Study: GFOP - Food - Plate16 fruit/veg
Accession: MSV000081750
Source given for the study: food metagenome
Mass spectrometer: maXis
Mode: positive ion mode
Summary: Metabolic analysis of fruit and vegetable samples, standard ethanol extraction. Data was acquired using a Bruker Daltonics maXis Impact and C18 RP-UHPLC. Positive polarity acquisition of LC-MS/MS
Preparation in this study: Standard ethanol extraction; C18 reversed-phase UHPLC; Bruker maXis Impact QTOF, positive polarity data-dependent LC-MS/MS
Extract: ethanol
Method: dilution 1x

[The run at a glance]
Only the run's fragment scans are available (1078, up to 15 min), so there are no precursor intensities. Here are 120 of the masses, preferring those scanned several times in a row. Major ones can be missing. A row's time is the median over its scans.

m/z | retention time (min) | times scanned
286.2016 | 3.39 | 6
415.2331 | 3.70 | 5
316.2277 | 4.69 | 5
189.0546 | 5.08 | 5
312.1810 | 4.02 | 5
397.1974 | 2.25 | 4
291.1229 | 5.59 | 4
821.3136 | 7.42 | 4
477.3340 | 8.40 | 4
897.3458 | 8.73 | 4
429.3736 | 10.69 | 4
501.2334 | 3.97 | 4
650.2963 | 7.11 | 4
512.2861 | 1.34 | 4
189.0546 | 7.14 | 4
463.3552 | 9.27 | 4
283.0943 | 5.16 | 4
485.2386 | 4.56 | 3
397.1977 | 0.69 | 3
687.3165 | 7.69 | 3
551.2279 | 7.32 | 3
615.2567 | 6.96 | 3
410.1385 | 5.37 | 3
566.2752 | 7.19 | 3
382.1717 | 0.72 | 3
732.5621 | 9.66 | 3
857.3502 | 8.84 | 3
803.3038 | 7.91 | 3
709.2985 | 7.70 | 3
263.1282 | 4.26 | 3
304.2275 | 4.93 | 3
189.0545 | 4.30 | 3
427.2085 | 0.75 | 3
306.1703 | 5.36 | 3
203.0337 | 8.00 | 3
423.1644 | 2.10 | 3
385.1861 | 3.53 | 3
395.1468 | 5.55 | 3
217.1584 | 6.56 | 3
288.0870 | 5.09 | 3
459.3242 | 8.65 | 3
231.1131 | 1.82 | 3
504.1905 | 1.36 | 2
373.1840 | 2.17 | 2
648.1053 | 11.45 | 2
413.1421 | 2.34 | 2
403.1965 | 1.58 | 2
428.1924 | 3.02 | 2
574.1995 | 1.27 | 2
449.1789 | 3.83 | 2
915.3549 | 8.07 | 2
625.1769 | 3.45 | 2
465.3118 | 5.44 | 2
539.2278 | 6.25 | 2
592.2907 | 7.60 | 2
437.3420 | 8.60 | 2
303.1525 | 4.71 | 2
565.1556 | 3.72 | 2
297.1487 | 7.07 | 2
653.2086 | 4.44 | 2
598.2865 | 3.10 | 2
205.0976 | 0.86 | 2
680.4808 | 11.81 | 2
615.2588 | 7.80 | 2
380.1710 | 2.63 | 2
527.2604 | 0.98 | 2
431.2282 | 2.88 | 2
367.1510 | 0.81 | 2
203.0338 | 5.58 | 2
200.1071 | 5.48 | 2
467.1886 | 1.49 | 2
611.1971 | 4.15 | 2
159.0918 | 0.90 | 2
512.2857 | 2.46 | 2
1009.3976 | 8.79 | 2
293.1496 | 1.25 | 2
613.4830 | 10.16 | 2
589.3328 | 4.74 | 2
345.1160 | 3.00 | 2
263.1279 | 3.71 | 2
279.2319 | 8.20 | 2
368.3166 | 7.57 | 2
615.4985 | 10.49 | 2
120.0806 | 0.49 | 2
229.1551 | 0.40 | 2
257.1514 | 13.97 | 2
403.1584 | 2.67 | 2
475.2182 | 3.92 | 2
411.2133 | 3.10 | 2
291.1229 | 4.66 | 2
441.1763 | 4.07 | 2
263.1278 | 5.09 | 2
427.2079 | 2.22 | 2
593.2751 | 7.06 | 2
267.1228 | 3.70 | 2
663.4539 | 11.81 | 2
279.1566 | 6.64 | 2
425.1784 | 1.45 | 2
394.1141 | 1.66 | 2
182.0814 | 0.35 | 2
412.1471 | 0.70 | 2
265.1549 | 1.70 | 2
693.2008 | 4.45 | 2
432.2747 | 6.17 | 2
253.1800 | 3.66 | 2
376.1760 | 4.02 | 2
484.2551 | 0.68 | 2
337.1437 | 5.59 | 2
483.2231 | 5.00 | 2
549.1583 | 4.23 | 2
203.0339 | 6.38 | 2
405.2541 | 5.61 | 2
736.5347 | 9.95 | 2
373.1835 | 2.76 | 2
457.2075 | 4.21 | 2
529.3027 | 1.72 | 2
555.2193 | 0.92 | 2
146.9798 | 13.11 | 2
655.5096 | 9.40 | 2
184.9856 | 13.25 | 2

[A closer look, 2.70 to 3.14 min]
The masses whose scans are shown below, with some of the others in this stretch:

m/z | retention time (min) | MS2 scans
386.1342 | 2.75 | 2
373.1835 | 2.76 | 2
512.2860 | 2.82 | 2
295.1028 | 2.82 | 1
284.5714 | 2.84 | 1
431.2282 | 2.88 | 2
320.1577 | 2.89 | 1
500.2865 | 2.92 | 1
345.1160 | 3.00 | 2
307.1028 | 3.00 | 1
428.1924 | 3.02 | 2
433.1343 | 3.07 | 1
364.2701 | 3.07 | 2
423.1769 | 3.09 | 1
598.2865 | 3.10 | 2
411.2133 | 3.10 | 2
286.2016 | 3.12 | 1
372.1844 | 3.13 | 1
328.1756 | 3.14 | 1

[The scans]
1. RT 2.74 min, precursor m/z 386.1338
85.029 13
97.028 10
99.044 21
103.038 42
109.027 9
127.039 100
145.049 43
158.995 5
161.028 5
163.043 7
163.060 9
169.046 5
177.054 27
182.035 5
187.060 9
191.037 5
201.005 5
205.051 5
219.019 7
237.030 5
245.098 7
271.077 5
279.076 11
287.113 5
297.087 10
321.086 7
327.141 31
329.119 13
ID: Low-mass fragments fit 127.039 C6H7O3+, 103.038 C4H7O3+, 99.044 C5H7O2+, 97.028 C5H5O2+, 85.029 C4H5O2+.

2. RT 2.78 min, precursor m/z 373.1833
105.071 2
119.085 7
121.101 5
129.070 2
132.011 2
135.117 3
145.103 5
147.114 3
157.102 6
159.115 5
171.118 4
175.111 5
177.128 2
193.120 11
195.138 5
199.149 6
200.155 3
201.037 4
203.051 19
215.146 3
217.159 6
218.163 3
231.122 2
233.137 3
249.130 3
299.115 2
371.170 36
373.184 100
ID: Neutral losses: C6H12O6 to 193.120. Peaks explained: 217.159 C15H21O+, 203.051 C6H12NaO6+, 199.149 C15H19+, 193.120 C10H18NaO2+, 157.102 C12H13+, 119.085 C9H11+. Ion C16H30NaO8+, likely [M+Na]+ of C16H30O8; structure open. Confidence 0.93.

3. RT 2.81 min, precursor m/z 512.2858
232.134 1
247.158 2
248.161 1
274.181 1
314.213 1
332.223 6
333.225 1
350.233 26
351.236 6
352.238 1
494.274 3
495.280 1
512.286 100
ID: Neutral losses: H2O to 494.274, C6H10O5 to 350.233, C6H12O6 to 332.223. Ion C26H42NO9+, likely [M+H]+ of C26H41NO9; structure open. Confidence 0.80.

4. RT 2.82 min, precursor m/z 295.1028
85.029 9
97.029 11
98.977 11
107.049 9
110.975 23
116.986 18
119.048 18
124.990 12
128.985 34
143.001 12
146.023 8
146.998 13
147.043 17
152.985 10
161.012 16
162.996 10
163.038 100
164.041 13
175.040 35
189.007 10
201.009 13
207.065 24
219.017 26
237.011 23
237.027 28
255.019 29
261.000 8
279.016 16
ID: Ion formula probably C11H19O9+. This scan alone may not settle the call. Much of the strong signal is not assigned to this ion.

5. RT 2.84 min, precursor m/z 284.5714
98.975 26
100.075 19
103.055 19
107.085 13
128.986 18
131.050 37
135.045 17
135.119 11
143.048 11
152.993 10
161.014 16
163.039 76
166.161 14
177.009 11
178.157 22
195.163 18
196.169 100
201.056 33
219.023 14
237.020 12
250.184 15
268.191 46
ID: No confident match or formula.

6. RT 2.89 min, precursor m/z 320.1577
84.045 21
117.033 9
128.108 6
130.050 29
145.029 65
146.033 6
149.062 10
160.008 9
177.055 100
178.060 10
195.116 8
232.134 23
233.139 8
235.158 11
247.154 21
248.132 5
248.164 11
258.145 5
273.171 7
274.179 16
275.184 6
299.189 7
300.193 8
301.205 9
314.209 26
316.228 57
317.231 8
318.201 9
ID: Low-mass fragments fit 130.050 C5H8NO3+, 84.045 C4H6NO+.

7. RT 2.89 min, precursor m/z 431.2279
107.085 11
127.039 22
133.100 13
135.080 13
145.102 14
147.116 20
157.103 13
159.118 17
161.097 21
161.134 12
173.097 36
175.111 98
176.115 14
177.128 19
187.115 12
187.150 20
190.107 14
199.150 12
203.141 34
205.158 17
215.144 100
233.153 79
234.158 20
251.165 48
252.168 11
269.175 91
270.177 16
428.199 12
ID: Assigned product ions: 215.144 C15H19O+, 175.111 C12H15O+. Ion C21H35O9+, likely [M+H]+ of C21H34O9; structure open. Confidence 0.98. Likely class: Prenol lipids.

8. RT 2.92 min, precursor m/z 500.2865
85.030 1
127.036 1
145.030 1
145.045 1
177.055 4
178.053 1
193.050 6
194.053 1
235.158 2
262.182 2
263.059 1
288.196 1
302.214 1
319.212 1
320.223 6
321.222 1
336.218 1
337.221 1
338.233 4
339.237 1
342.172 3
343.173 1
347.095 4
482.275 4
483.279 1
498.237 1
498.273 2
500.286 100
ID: Neutral losses: H2O to 482.275, C6H10O5 to 338.233, C6H12O6 to 320.223. Fragment formulas: 320.223 C19H30NO3+, 193.050 C10H9O4+. Ion formula probably C25H42NO9+. Confidence 0.57.

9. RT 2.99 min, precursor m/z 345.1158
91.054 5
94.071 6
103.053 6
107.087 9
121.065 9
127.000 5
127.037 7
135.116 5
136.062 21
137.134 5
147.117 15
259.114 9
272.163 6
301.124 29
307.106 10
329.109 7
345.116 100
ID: Neutral losses: CO2 to 301.124, C3H2O3 to 259.114. Low-mass fragments fit 147.117 C11H15+, 135.116 C10H15+, 121.065 C8H9O+, 91.054 C7H7+.

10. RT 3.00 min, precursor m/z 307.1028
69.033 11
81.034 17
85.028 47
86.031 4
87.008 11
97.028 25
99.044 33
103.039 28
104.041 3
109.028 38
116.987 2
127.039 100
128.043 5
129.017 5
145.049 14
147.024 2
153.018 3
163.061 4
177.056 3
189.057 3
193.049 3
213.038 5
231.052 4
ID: Composition C12H19O9+; not identified further. Confidence 1.00.

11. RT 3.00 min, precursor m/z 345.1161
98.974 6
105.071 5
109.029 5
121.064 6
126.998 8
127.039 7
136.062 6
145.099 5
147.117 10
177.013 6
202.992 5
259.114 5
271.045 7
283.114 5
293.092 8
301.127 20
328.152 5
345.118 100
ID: Low-mass fragments fit 147.117 C11H15+, 136.062 C5H6N5+, 127.039 C6H7O3+, 109.029 C6H5O2+.

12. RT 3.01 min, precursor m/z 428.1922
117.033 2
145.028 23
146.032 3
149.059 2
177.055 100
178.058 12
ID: Composition C20H30NO9+; not identified further. Confidence 0.94.

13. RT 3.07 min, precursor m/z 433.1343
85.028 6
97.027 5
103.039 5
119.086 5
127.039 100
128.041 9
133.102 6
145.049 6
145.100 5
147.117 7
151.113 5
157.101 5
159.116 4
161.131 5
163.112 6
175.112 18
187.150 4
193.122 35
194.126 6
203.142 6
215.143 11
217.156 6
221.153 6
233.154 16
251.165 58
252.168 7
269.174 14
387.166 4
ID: Assigned product ions: 215.143 C15H19O+, 193.122 C12H17O2+, 175.112 C12H15O+, 127.039 C6H7O3+. Likely Licoagroside B, Cc1occc(=O)c1OC1OC(COC(=O)CC(C)(O)CC(=O)O)C(O)C(O)C1O or a close isomer (C18H24O12, [M+H]+). Confidence 0.77.
Ranked candidates for C18H24O12 [M+H]+:
Licoagroside B, Cc1occc(=O)c1OC1OC(COC(=O)CC(C)(O)CC(=O)O)C(O)C(O)C1O: 21%
other: 79%

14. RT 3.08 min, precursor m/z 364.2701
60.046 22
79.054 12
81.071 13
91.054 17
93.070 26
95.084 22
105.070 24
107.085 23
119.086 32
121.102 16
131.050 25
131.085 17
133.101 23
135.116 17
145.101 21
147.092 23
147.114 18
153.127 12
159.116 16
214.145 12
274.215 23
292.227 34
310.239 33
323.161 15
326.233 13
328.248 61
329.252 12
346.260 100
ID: Ion C18H38NO6+, likely [M+H]+ of C18H37NO6; structure open. Confidence 0.98.
Ranked candidates for C18H37NO6 [M+H]+:
OCCCC(O)CCCCCCCCC(O)C1NC(CO)C(O)C1O: 23%
OCCCC(O)C(O)CCCCCCCCC1NC(CO)C(O)C1O: 3%
OCCCCC(O)CCC(O)CCCCCC1NC(CO)C(O)C1O (in silico): 3%
OCCCCC(O)CCCCCCCC(O)C1NC(CO)C(O)C1O (in silico): 3%
other: 68%

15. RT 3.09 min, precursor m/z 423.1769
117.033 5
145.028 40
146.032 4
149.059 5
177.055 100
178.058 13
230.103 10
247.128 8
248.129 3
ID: Fragments: 177.055 C10H9O3+, 145.028 C9H5O2+. Ion C20H27N2O8+, likely [M+H]+ of C20H26N2O8; structure open. Confidence 0.90.
Ranked candidates for C20H26N2O8 [M+H]+:
COc1cc(C=CC(=O)NC(CCC(=O)NC(C(=O)O)C(C)C)C(=O)O)ccc1O (in silico): 14%
other: 86%

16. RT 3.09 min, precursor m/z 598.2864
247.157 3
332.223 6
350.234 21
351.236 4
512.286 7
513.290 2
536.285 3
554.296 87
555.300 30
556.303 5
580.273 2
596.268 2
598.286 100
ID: Neutral losses: CO2 to 554.296. Assigned ions: 554.296 C28H44NO10+, 512.286 C26H42NO9+, 332.223 C20H30NO3+. Ion formula probably C29H44NO12+. Confidence 0.59.

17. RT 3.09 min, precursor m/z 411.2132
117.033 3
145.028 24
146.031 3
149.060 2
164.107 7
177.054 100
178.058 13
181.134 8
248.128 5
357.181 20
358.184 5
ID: Neutral losses: 3 H2O to 357.181. Fragments: 177.054 C10H9O3+, 145.028 C9H5O2+. Ion formula probably C20H31N2O7+. Confidence 0.67.

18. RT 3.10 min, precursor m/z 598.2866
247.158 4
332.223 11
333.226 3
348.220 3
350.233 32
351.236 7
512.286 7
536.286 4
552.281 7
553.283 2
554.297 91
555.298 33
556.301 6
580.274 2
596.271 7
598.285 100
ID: Neutral losses: CO2 to 554.297. Ion formula probably C29H44NO12+. Confidence 0.59.

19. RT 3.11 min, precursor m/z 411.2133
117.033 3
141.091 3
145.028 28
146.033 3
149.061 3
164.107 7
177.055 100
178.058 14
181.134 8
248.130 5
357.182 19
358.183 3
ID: Neutral losses: 3 H2O to 357.182. Ion formula probably C20H31N2O7+. Confidence 0.67.

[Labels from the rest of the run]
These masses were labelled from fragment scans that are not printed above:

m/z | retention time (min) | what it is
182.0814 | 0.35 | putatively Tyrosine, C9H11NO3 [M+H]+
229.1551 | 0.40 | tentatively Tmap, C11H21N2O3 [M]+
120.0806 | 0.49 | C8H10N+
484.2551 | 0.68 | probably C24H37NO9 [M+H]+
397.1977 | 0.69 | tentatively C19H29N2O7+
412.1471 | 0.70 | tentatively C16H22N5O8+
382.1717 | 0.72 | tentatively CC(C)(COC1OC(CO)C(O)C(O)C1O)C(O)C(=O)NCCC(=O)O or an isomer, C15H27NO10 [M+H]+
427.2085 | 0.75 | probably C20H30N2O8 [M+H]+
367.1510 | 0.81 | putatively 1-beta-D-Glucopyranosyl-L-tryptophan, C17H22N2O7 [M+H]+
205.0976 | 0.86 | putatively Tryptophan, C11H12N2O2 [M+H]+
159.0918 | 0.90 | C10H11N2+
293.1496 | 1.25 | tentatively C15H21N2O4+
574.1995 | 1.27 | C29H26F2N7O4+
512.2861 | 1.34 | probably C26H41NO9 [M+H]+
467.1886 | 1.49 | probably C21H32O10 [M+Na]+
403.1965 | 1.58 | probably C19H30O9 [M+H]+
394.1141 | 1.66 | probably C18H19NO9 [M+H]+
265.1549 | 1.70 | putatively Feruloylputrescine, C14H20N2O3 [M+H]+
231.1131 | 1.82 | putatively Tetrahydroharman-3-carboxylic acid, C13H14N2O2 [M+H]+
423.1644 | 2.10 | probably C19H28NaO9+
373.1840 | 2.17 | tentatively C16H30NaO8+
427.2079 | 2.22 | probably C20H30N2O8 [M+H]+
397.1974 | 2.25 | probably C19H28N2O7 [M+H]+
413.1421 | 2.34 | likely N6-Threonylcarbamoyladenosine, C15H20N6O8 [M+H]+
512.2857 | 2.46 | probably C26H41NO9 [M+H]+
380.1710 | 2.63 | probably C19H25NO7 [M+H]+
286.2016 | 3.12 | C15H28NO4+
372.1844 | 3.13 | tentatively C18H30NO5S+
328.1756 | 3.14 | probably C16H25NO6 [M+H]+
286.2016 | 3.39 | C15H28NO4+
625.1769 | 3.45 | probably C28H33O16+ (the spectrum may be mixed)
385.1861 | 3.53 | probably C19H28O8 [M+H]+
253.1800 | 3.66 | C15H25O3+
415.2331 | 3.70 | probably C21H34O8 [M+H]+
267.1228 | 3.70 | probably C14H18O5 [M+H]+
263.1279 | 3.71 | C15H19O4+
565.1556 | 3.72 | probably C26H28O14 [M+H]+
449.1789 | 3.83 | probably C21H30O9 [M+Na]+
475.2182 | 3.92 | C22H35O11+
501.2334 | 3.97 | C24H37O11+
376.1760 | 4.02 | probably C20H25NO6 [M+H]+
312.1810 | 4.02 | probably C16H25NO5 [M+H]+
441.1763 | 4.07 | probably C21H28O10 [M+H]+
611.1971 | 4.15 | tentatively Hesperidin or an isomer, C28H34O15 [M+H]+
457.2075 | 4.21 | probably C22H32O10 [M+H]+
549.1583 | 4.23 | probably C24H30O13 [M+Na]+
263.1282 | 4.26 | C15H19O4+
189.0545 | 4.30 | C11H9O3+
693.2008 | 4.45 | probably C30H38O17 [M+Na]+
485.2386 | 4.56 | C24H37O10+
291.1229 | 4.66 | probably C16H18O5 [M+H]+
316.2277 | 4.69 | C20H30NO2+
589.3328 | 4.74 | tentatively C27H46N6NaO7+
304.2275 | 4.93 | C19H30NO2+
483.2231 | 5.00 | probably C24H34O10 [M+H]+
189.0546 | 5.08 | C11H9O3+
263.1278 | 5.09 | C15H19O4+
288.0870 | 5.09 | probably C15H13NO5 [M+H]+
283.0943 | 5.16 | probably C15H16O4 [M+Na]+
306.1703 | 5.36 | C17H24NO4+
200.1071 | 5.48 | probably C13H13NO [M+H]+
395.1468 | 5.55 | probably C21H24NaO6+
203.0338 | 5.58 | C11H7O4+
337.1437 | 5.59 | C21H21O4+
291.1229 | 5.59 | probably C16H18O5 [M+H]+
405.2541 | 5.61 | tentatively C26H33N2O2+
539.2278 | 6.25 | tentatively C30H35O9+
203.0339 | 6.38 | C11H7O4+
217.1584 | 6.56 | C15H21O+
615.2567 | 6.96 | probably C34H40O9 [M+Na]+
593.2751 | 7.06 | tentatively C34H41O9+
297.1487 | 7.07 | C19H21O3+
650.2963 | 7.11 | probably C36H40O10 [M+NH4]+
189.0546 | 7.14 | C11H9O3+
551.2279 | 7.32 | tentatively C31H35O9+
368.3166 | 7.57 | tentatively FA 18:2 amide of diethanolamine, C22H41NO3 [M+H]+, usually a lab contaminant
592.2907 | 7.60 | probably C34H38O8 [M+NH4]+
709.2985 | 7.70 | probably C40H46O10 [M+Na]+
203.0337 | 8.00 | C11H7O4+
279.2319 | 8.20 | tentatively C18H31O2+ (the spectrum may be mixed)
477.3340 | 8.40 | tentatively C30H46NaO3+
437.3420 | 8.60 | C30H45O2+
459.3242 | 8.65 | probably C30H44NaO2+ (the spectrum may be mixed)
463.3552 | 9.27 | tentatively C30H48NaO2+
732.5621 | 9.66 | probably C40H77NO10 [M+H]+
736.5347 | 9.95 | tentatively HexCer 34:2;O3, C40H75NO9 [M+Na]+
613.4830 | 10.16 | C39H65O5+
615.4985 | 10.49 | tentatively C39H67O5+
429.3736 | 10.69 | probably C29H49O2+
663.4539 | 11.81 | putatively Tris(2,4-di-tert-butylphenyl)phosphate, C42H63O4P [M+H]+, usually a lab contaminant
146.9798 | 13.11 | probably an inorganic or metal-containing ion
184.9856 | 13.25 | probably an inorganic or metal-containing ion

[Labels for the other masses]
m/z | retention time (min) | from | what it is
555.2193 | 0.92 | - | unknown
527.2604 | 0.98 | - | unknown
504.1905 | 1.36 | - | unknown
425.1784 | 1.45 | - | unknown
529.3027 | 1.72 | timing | probably [2M+H]+ of the molecule that gives 265.1549 (putatively Feruloylputrescine)
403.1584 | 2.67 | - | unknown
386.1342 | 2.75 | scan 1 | unknown
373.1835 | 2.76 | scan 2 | probably C16H30O8 [M+Na]+
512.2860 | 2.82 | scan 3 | probably C26H41NO9 [M+H]+
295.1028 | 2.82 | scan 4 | tentatively C11H19O9+ (the spectrum may be mixed)
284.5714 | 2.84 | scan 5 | unknown
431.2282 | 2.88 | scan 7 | probably C21H34O9 [M+H]+
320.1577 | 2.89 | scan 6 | unknown
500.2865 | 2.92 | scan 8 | tentatively C25H42NO9+
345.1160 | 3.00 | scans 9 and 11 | unknown
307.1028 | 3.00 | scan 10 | C12H19O9+
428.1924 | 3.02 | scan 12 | C20H30NO9+
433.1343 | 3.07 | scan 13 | likely Licoagroside B or an isomer, C18H24O12 [M+H]+
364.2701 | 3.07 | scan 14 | probably C18H37NO6 [M+H]+
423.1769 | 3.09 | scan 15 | probably C20H26N2O8 [M+H]+
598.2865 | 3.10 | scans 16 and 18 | tentatively C29H44NO12+
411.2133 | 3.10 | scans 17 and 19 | tentatively C20H31N2O7+
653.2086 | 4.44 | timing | probably [M+H-H2O]+ of the molecule that gives 693.2008 (C30H38O17)
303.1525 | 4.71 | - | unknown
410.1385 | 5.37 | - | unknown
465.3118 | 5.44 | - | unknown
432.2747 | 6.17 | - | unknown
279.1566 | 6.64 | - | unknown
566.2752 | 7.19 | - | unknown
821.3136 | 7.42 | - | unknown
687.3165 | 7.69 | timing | probably [M+H]+ of the molecule that gives 709.2985 (C40H46O10)
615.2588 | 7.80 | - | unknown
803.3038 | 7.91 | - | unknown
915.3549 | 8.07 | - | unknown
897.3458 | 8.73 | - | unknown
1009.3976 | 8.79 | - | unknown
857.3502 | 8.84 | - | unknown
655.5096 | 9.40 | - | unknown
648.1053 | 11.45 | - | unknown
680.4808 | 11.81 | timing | probably [M+NH4]+ of the molecule that gives 663.4539 (putatively Tris(2,4-di-tert-butylphenyl)phosphate), usually a lab contaminant
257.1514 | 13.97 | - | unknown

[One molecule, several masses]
- At 1.70 min, 2 masses probably come from one molecule, putatively Feruloylputrescine (C14H20N2O3): 265.1549 [M+H]+ and 529.3027 [2M+H]+.
- At 4.45 min, 2 masses probably come from one molecule, C30H38O17: 693.2008 [M+Na]+ and 653.2086 [M+H-H2O]+.
- At 7.70 min, 2 masses probably come from one molecule, C40H46O10: 709.2985 [M+Na]+ and 687.3165 [M+H]+.
- At 11.81 min, 2 masses probably come from one molecule, putatively Tris(2,4-di-tert-butylphenyl)phosphate (C42H63O4P), usually a lab contaminant: 663.4539 [M+H]+ and 680.4808 [M+NH4]+.